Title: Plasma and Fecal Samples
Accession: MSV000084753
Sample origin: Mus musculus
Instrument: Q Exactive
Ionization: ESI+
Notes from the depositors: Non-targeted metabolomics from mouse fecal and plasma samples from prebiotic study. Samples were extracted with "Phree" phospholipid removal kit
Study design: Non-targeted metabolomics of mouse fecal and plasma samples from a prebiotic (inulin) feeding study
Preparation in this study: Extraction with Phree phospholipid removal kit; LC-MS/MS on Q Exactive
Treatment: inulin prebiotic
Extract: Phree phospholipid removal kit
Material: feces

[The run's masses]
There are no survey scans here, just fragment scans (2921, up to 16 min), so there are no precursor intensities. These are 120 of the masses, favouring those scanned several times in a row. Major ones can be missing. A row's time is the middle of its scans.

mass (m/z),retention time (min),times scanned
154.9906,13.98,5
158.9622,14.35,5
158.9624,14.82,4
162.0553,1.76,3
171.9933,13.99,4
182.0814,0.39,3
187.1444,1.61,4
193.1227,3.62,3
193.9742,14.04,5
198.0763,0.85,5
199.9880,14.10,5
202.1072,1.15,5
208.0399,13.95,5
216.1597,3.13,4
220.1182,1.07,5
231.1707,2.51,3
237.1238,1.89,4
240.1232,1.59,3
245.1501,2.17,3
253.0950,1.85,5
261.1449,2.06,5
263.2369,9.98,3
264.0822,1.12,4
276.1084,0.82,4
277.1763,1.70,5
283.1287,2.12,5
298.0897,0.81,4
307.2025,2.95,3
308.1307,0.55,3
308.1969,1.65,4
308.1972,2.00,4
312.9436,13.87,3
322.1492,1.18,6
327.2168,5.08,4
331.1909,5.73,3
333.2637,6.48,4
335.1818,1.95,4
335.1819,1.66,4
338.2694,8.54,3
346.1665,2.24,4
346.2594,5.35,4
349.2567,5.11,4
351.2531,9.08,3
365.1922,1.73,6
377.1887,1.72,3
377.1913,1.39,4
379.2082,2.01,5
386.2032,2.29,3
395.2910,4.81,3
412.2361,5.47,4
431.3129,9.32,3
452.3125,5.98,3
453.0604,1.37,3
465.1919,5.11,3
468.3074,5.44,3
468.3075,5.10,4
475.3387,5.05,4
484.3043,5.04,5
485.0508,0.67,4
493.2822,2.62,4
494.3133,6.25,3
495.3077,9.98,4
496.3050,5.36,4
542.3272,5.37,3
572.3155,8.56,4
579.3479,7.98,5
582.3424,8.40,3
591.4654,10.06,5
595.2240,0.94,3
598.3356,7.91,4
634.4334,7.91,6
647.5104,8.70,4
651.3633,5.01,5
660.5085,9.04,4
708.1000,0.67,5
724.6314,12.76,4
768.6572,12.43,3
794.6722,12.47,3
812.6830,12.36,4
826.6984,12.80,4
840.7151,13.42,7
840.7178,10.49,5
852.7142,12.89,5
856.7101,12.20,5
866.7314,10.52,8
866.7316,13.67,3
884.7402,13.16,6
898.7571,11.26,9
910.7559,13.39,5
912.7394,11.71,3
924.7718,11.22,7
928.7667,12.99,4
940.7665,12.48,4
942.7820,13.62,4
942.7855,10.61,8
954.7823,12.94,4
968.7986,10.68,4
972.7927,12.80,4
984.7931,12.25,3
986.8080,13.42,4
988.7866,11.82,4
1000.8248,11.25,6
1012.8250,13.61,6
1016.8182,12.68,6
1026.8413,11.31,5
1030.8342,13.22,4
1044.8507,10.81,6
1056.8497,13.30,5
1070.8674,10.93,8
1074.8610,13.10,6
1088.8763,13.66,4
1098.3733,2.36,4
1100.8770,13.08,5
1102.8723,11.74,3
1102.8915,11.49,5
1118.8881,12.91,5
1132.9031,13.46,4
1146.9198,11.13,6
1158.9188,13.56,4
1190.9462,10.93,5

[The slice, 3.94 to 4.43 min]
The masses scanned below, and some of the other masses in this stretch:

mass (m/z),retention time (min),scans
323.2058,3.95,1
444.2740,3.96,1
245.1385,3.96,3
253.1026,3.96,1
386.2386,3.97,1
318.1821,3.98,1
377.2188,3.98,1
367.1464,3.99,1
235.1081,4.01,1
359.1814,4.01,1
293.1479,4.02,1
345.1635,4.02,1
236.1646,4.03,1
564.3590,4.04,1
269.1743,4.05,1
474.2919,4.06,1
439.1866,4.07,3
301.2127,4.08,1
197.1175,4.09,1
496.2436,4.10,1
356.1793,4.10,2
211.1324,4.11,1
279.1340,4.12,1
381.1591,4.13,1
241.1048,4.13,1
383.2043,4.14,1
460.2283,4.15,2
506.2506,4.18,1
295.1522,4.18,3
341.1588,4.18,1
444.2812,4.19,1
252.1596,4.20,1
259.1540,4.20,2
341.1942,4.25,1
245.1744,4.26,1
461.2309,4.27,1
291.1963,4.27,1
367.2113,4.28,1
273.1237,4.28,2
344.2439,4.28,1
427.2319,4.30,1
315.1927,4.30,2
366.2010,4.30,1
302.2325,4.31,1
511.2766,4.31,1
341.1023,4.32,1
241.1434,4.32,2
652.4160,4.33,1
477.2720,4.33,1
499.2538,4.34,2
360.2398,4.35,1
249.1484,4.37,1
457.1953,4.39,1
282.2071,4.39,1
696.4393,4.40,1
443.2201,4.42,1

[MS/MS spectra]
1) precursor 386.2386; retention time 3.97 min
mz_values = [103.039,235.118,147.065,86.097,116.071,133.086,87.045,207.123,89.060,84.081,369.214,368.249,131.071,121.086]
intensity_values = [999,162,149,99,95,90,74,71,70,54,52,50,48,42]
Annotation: Likely formula C16H32O9 ([M+NH4]+, ion C16H36NO9+). Class: Carboxylic acids and derivatives.
Assigned peaks:
- 369.214: C16H33O9+ loss of NH3
- 207.123: C9H19O5+
- 147.065: C6H11O4+
- 133.086: C6H13O3+
- 131.071: C6H11O3+
- 121.086: C5H13O3+
- 103.039: C4H7O3+
- 89.060: C4H9O2+
- 87.045: C4H7O2+

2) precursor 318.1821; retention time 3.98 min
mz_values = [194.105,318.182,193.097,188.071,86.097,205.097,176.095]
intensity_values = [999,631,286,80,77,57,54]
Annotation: Tentative composition C17H24N3O3+.
Assigned peaks:
- 318.182: precursor
- 205.097: C11H13N2O2+
- 194.105: C10H14N2O2+•
- 193.097: C10H13N2O2+
- 188.071: C11H10NO2+
- 86.097: C5H12N+

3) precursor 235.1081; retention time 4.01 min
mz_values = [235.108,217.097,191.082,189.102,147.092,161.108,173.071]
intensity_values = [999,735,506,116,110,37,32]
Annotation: Ion formula C12H15N2O3+; adduct and structure open.
Assigned peaks:
- 235.108: precursor
- 217.097: C12H13N2O2+ loss of H2O
- 191.082: C10H11N2O2+ loss of C2H4O
- 189.102: C11H13N2O+ loss of CH2O2
- 173.071: C10H9N2O+ loss of C2H6O2
- 161.108: C10H13N2+ loss of C2H2O3
- 147.092: C9H11N2+ loss of C3H4O3

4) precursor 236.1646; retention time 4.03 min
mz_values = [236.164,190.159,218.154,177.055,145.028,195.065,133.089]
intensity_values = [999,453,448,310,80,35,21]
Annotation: Likely formula C14H21NO2 ([M+H]+, ion C14H22NO2+). Class: Pyridines and derivatives.
Assigned peaks:
- 236.164: precursor
- 218.154: C14H20NO+ loss of H2O
- 190.159: C13H20N+ loss of CH2O2

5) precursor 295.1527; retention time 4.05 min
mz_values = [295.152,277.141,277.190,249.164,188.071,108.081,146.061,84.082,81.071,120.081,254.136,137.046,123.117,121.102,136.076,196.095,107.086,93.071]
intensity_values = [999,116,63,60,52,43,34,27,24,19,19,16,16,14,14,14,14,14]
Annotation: Low-mass fragments fit 137.046 C5H5N4O+, 136.076 C8H10NO+, 123.117 C9H15+, 121.102 C9H13+, 120.081 C8H10N+, 108.081 C7H10N+, 107.086 C8H11+, 93.071 C7H9+, 84.082 C5H10N+, 81.071 C6H9+.

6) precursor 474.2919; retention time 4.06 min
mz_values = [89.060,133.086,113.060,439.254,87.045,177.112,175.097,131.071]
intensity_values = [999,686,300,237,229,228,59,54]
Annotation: Likely formula C20H40O11 ([M+NH4]+, ion C20H44NO11+).
Assigned peaks:
- 439.254: C20H39O10+ loss of H2O + NH3
- 177.112: C8H17O4+
- 175.097: C8H15O4+
- 133.086: C6H13O3+
- 131.071: C6H11O3+
- 113.060: C6H9O2+
- 89.060: C4H9O2+
- 87.045: C4H7O2+
Chance of each structure for C20H40O11 [M+NH4]+:
- O=C(O)CCCOCCOCCOCCOCCOCCOCCOCCOCCO (in silico) (0.07)
- COC(=O)CCOCCOCCOCCOCCOCCOCCOCCOCCO (0.06)
- none of these (0.87)

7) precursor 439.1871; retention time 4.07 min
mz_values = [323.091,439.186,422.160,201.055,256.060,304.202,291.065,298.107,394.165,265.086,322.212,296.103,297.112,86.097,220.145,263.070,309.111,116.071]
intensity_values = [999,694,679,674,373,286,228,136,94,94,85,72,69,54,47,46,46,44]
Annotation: Likely formula C24H26N2O6 ([M+H]+, ion C24H27N2O6+).
Assigned peaks:
- 439.186: precursor
- 422.160: C24H24NO6+ loss of NH3
- 394.165: C23H24NO5+ loss of CH3NO
- 323.091: C19H15O5+
- 298.107: C17H16NO4+
- 297.112: C18H17O4+
- 291.065: C18H11O4+
- 265.086: C17H13O3+
- 263.070: C17H11O3+
- 256.060: C14H10NO4+
- 201.055: C12H9O3+
- 116.071: C5H10NO2+
- 86.097: C5H12N+

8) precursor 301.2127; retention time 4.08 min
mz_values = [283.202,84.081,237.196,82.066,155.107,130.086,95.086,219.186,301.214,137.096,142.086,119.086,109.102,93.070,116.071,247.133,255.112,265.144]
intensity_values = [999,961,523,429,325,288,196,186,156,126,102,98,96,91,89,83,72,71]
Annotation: Likely formula C15H28N2O4 ([M+H]+, ion C15H29N2O4+). Class: Carboxylic acids and derivatives.
Assigned peaks:
- 301.214: precursor
- 283.202: C15H27N2O3+ loss of H2O
- 237.196: C14H25N2O+ loss of CH2O2 + H2O
- 219.186: C14H23N2+
- 155.107: C9H15O2+
- 142.086: C7H12NO2+
- 137.096: C9H13O+
- 130.086: C6H12NO2+
- 119.086: C9H11+
- 116.071: C5H10NO2+
- 109.102: C8H13+
- 95.086: C7H11+
- 93.070: C7H9+
- 84.081: C5H10N+
- 82.066: C5H8N+

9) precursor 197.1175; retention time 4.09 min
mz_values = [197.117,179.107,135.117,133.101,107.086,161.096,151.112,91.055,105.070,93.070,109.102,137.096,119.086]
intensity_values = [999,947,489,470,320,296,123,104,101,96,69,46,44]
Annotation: Neutral formula C11H16O3 ([M+H]+); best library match Loliolide, SMILES CC1(C)CC(O)CC2(C)OC(=O)C=C12. Belongs to Organoheterocyclic compounds > Benzofurans.
Assigned peaks:
- 197.117: precursor
- 179.107: C11H15O2+ loss of H2O
- 161.096: C11H13O+ loss of 2 H2O
- 151.112: C10H15O+ loss of CH2O2
- 137.096: C9H13O+ loss of C2H4O2
- 135.117: C10H15+ loss of CH2O3
- 133.101: C10H13+ loss of CH2O2 + H2O
- 119.086: C9H11+ loss of C2H6O3
- 109.102: C8H13+ loss of C3H4O3
- 107.086: C8H11+ loss of C3H6O3
- 105.070: C8H9+ loss of C3H8O3
- 93.070: C7H9+
- 91.055: C7H7+

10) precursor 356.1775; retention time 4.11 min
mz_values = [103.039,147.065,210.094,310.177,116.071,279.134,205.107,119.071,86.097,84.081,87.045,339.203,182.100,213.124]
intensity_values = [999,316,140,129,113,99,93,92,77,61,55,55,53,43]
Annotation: Low-mass fragments fit 119.071 C5H11O3+, 116.071 C5H10NO2+, 103.039 C4H7O3+, 87.045 C4H7O2+, 86.097 C5H12N+, 84.081 C5H10N+.

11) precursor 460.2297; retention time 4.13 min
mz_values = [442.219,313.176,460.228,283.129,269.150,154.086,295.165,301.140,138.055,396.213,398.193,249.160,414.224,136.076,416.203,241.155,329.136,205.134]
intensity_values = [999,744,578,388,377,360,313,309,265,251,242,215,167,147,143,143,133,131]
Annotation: Precursor loses H2O to 442.219, CH2O2 to 414.224, CH2O2 + H2O to 396.213. Formula candidates: C20H34N3O9+, score 0.88. Top candidate: [M+H]+ of C20H33N3O9. If C20H34N3O9+: assigned product ions: 442.219 C20H32N3O8+, 416.203 C18H30N3O8+, 414.224 C19H32N3O7+, 398.193 C18H28N3O7+, 396.213 C19H30N3O6+, 329.136 C14H21N2O7+, 313.176 C15H25N2O5+, 301.140 C13H21N2O6+, 295.165 C15H23N2O4+, 283.129 C13H19N2O5+, 269.150 C13H21N2O4+, 249.160 C14H21N2O2+, 241.155 C12H21N2O3+, 205.134 C12H17N2O+, 154.086 C8H12NO2+, 138.055 C7H8NO2+, 136.076 C8H10NO+.

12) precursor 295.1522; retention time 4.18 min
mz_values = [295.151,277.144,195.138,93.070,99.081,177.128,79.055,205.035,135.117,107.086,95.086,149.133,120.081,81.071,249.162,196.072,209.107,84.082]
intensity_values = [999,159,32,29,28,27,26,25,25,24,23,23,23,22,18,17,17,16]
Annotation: Low-mass fragments fit 149.133 C11H17+, 135.117 C10H15+, 120.081 C8H10N+, 107.086 C8H11+, 99.081 C6H11O+, 95.086 C7H11+, 93.070 C7H9+, 84.082 C5H10N+, 81.071 C6H9+, 79.055 C6H7+.

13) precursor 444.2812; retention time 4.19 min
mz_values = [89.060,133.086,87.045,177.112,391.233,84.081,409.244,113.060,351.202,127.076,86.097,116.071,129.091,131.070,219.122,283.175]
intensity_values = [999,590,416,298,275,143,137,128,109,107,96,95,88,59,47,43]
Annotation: Precursor loses H2O + NH3 to 409.244. Formula candidates: C19H42NO10+, score 0.78. If C19H42NO10+: assigned product ions: 409.244 C19H37O9+, 391.233 C19H35O8+, 351.202 C16H31O8+, 283.175 C12H27O7+, 219.122 C10H19O5+, 177.112 C8H17O4+, 133.086 C6H13O3+, 131.070 C6H11O3+, 129.091 C7H13O2+, 127.076 C7H11O2+, 113.060 C6H9O2+, 89.060 C4H9O2+, 87.045 C4H7O2+.

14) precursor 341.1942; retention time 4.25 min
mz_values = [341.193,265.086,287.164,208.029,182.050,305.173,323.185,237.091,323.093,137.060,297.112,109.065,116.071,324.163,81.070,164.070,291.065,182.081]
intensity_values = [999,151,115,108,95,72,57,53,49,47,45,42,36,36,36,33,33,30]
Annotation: Likely metal adduct ion.

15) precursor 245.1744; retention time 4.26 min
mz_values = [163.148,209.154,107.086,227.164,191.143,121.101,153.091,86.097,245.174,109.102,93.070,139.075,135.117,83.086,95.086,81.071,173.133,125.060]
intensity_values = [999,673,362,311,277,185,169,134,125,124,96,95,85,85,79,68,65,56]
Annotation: Precursor loses H2O to 227.164, 2 H2O to 209.154, 3 H2O to 191.143. Low-mass fragments fit 109.102 C8H13+, 95.086 C7H11+, 86.097 C5H12N+, 83.086 C6H11+, 81.071 C6H9+.

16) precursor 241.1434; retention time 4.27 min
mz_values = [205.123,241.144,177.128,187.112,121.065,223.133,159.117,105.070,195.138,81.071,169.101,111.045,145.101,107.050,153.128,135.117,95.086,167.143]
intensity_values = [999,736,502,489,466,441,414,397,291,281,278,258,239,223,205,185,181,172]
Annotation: Precursor loses H2O to 223.133, 2 H2O to 205.123, 3 H2O to 187.112, CH2O2 + H2O to 177.128. Low-mass fragments fit 153.128 C10H17O+, 135.117 C10H15+, 121.065 C8H9O+, 111.045 C6H7O2+, 107.050 C7H7O+, 105.070 C8H9+, 95.086 C7H11+, 81.071 C6H9+.

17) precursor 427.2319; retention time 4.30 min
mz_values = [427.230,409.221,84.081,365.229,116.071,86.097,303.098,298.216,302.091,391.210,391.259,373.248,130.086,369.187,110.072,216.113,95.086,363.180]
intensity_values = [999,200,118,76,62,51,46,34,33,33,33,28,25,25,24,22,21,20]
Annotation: Precursor loses H2O to 409.221. Low-mass fragments fit 130.086 C6H12NO2+, 116.071 C5H10NO2+, 95.086 C7H11+, 86.097 C5H12N+, 84.081 C5H10N+.

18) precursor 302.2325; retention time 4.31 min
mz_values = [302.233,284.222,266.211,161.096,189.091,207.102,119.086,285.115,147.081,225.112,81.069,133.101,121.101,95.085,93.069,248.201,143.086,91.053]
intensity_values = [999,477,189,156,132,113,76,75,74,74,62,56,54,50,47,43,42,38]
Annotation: Ion formula C16H32NO4+; adduct and structure open.
Assigned peaks:
- 302.233: precursor
- 284.222: C16H30NO3+ loss of H2O
- 266.211: C16H28NO2+ loss of 2 H2O
- 248.201: C16H26NO+ loss of 3 H2O
- 161.096: C11H13O+
- 147.081: C10H11O+
- 143.086: C11H11+
- 133.101: C10H13+
- 121.101: C9H13+
- 119.086: C9H11+
- 95.085: C7H11+
- 93.069: C7H9+
- 91.053: C7H7+
- 81.069: C6H9+

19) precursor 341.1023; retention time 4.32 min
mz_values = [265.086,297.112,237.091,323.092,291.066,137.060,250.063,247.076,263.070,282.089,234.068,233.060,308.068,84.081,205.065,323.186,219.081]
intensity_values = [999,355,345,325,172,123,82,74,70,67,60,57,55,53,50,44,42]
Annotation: Likely formula C19H16O6 ([M+H]+, ion C19H17O6+).
Assigned peaks:
- 323.092: C19H15O5+ loss of H2O
- 297.112: C18H17O4+ loss of CO2
- 291.066: C18H11O4+
- 265.086: C17H13O3+ loss of C2H4O3
- 263.070: C17H11O3+ loss of C2H6O3
- 247.076: C17H11O2+ loss of C2H6O4
- 237.091: C16H13O2+
- 233.060: C16H9O2+
- 219.081: C16H11O+
- 205.065: C15H9O+
- 137.060: C8H9O2+

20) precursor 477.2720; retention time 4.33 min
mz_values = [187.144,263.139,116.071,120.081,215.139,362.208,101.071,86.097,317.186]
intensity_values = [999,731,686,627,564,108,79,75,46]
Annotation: Likely formula C24H36N4O6 ([M+H]+, ion C24H37N4O6+). Class: Polypeptides.
Assigned peaks:
- 362.208: C19H28N3O4+
- 317.186: C18H25N2O3+
- 263.139: C14H19N2O3+
- 215.139: C10H19N2O3+
- 187.144: C9H19N2O2+
- 120.081: C8H10N+
- 116.071: C5H10NO2+
- 101.071: C4H9N2O+
- 86.097: C5H12N+
Chance of each structure for C24H36N4O6 [M+H]+:
- CCC(C)C(NC(=O)C(N)C(C)O)C(=O)NC(Cc1ccccc1)C(=O)N1CCCC1C(=O)O (in silico) (0.19)
- CC(C)CC(NC(=O)C(N)C(C)O)C(=O)NC(Cc1ccccc1)C(=O)N1CCCC1C(=O)O (in silico) (0.03)
- none of these (0.78)

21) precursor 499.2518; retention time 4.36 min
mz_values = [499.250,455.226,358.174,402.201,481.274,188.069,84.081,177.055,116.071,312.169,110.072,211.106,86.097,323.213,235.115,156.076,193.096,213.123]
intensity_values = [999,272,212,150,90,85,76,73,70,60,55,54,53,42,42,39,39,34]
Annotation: Appears at about the same time as scan 20, and together they fit one molecule, C24H36N4O6, as [M+H]+ there and [M+Na]+ here. From this scan alone: Low-mass fragments fit 116.071 C5H10NO2+, 110.072 C5H8N3+, 86.097 C5H12N+, 84.081 C5H10N+.

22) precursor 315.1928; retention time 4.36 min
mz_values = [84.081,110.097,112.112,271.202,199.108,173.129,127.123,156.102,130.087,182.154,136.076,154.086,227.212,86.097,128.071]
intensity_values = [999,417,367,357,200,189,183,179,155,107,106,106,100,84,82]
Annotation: Tentative composition C15H27N2O5+. A better scan would help confirm this.
Assigned peaks:
- 271.202: C14H27N2O3+ loss of CO2
- 227.212: C13H27N2O+ loss of C2O4
- 199.108: C9H15N2O3+
- 182.154: C11H20NO+
- 173.129: C8H17N2O2+
- 156.102: C8H14NO2+
- 154.086: C8H12NO2+
- 136.076: C8H10NO+
- 130.087: C6H12NO2+
- 128.071: C6H10NO2+
- 127.123: C7H15N2+
- 112.112: C7H14N+
- 110.097: C7H12N+
- 86.097: C5H12N+
- 84.081: C5H10N+

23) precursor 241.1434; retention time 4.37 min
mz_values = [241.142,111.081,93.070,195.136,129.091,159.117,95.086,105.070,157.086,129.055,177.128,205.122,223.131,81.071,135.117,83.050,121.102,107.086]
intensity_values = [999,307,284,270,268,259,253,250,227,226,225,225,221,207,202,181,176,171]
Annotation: Precursor loses 2 H2O to 205.122, CH2O2 + H2O to 177.128, C6H10O4 to 95.086. Low-mass fragments fit 157.086 C8H13O3+, 135.117 C10H15+, 129.091 C7H13O2+, 129.055 C6H9O3+, 121.102 C9H13+, 111.081 C7H11O+, 107.086 C8H11+, 105.070 C8H9+, 95.086 C7H11+, 93.070 C7H9+, 83.050 C5H7O+, 81.071 C6H9+.

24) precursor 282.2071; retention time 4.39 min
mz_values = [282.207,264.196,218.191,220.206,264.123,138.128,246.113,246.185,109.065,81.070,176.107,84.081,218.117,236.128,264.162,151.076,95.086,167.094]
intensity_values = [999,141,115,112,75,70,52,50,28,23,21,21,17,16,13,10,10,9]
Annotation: Likely formula C16H27NO3 ([M+H]+, ion C16H28NO3+).
Assigned peaks:
- 282.207: precursor
- 264.196: C16H26NO2+ loss of H2O
- 246.185: C16H24NO+ loss of 2 H2O
- 220.206: C15H26N+ loss of CH2O3
- 218.191: C15H24N+ loss of CH2O2 + H2O
- 151.076: C9H11O2+
- 138.128: C9H16N+
- 109.065: C7H9O+
- 95.086: C7H11+
- 84.081: C5H10N+
- 81.070: C6H9+

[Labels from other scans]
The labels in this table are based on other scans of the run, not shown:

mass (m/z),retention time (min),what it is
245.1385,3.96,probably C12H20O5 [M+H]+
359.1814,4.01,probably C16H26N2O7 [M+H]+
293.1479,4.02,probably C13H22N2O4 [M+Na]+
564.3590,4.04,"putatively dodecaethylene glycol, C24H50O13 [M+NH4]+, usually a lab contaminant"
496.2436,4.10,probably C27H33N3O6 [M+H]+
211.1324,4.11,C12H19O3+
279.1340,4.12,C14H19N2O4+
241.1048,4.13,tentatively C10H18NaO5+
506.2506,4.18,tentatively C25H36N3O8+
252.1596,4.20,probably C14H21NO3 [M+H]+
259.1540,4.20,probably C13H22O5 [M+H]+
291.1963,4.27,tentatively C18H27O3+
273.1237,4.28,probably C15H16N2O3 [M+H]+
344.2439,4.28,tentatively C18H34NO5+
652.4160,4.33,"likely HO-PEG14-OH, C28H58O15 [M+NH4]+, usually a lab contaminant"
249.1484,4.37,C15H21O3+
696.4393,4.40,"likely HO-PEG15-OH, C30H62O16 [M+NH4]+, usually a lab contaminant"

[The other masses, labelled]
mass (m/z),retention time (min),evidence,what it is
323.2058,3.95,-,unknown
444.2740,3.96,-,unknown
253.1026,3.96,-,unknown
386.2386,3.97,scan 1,probably C16H32O9 [M+NH4]+
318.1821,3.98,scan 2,tentatively C17H24N3O3+
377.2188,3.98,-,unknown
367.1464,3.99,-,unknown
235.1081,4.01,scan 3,C12H15N2O3+
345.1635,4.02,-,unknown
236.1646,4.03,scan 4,probably C14H21NO2 [M+H]+
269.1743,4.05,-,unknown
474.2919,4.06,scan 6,probably C20H40O11 [M+NH4]+
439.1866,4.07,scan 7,probably C24H26N2O6 [M+H]+
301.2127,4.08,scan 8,probably C15H28N2O4 [M+H]+
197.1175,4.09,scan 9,"putatively Loliolide, C11H16O3 [M+H]+"
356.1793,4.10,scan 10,unknown
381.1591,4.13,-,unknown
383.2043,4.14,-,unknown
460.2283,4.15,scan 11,unknown
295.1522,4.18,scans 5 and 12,unknown
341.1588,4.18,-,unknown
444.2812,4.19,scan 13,unknown
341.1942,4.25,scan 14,probably a metal adduct ion
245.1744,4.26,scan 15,unknown
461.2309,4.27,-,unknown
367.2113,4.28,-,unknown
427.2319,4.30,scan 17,unknown
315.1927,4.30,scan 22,tentatively C15H27N2O5+
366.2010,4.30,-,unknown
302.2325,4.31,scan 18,C16H32NO4+
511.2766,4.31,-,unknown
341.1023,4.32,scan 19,probably C19H16O6 [M+H]+
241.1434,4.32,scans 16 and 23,unknown
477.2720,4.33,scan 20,probably C24H36N4O6 [M+H]+
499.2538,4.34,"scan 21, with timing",probably [M+Na]+ of the molecule that gives 477.2720 (C24H36N4O6)
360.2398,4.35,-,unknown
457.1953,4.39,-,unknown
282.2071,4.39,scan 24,probably C16H27NO3 [M+H]+
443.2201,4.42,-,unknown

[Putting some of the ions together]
- At 4.33 min, 2 masses probably come from one molecule, C24H36N4O6: 477.2720 [M+H]+ and 499.2538 [M+Na]+.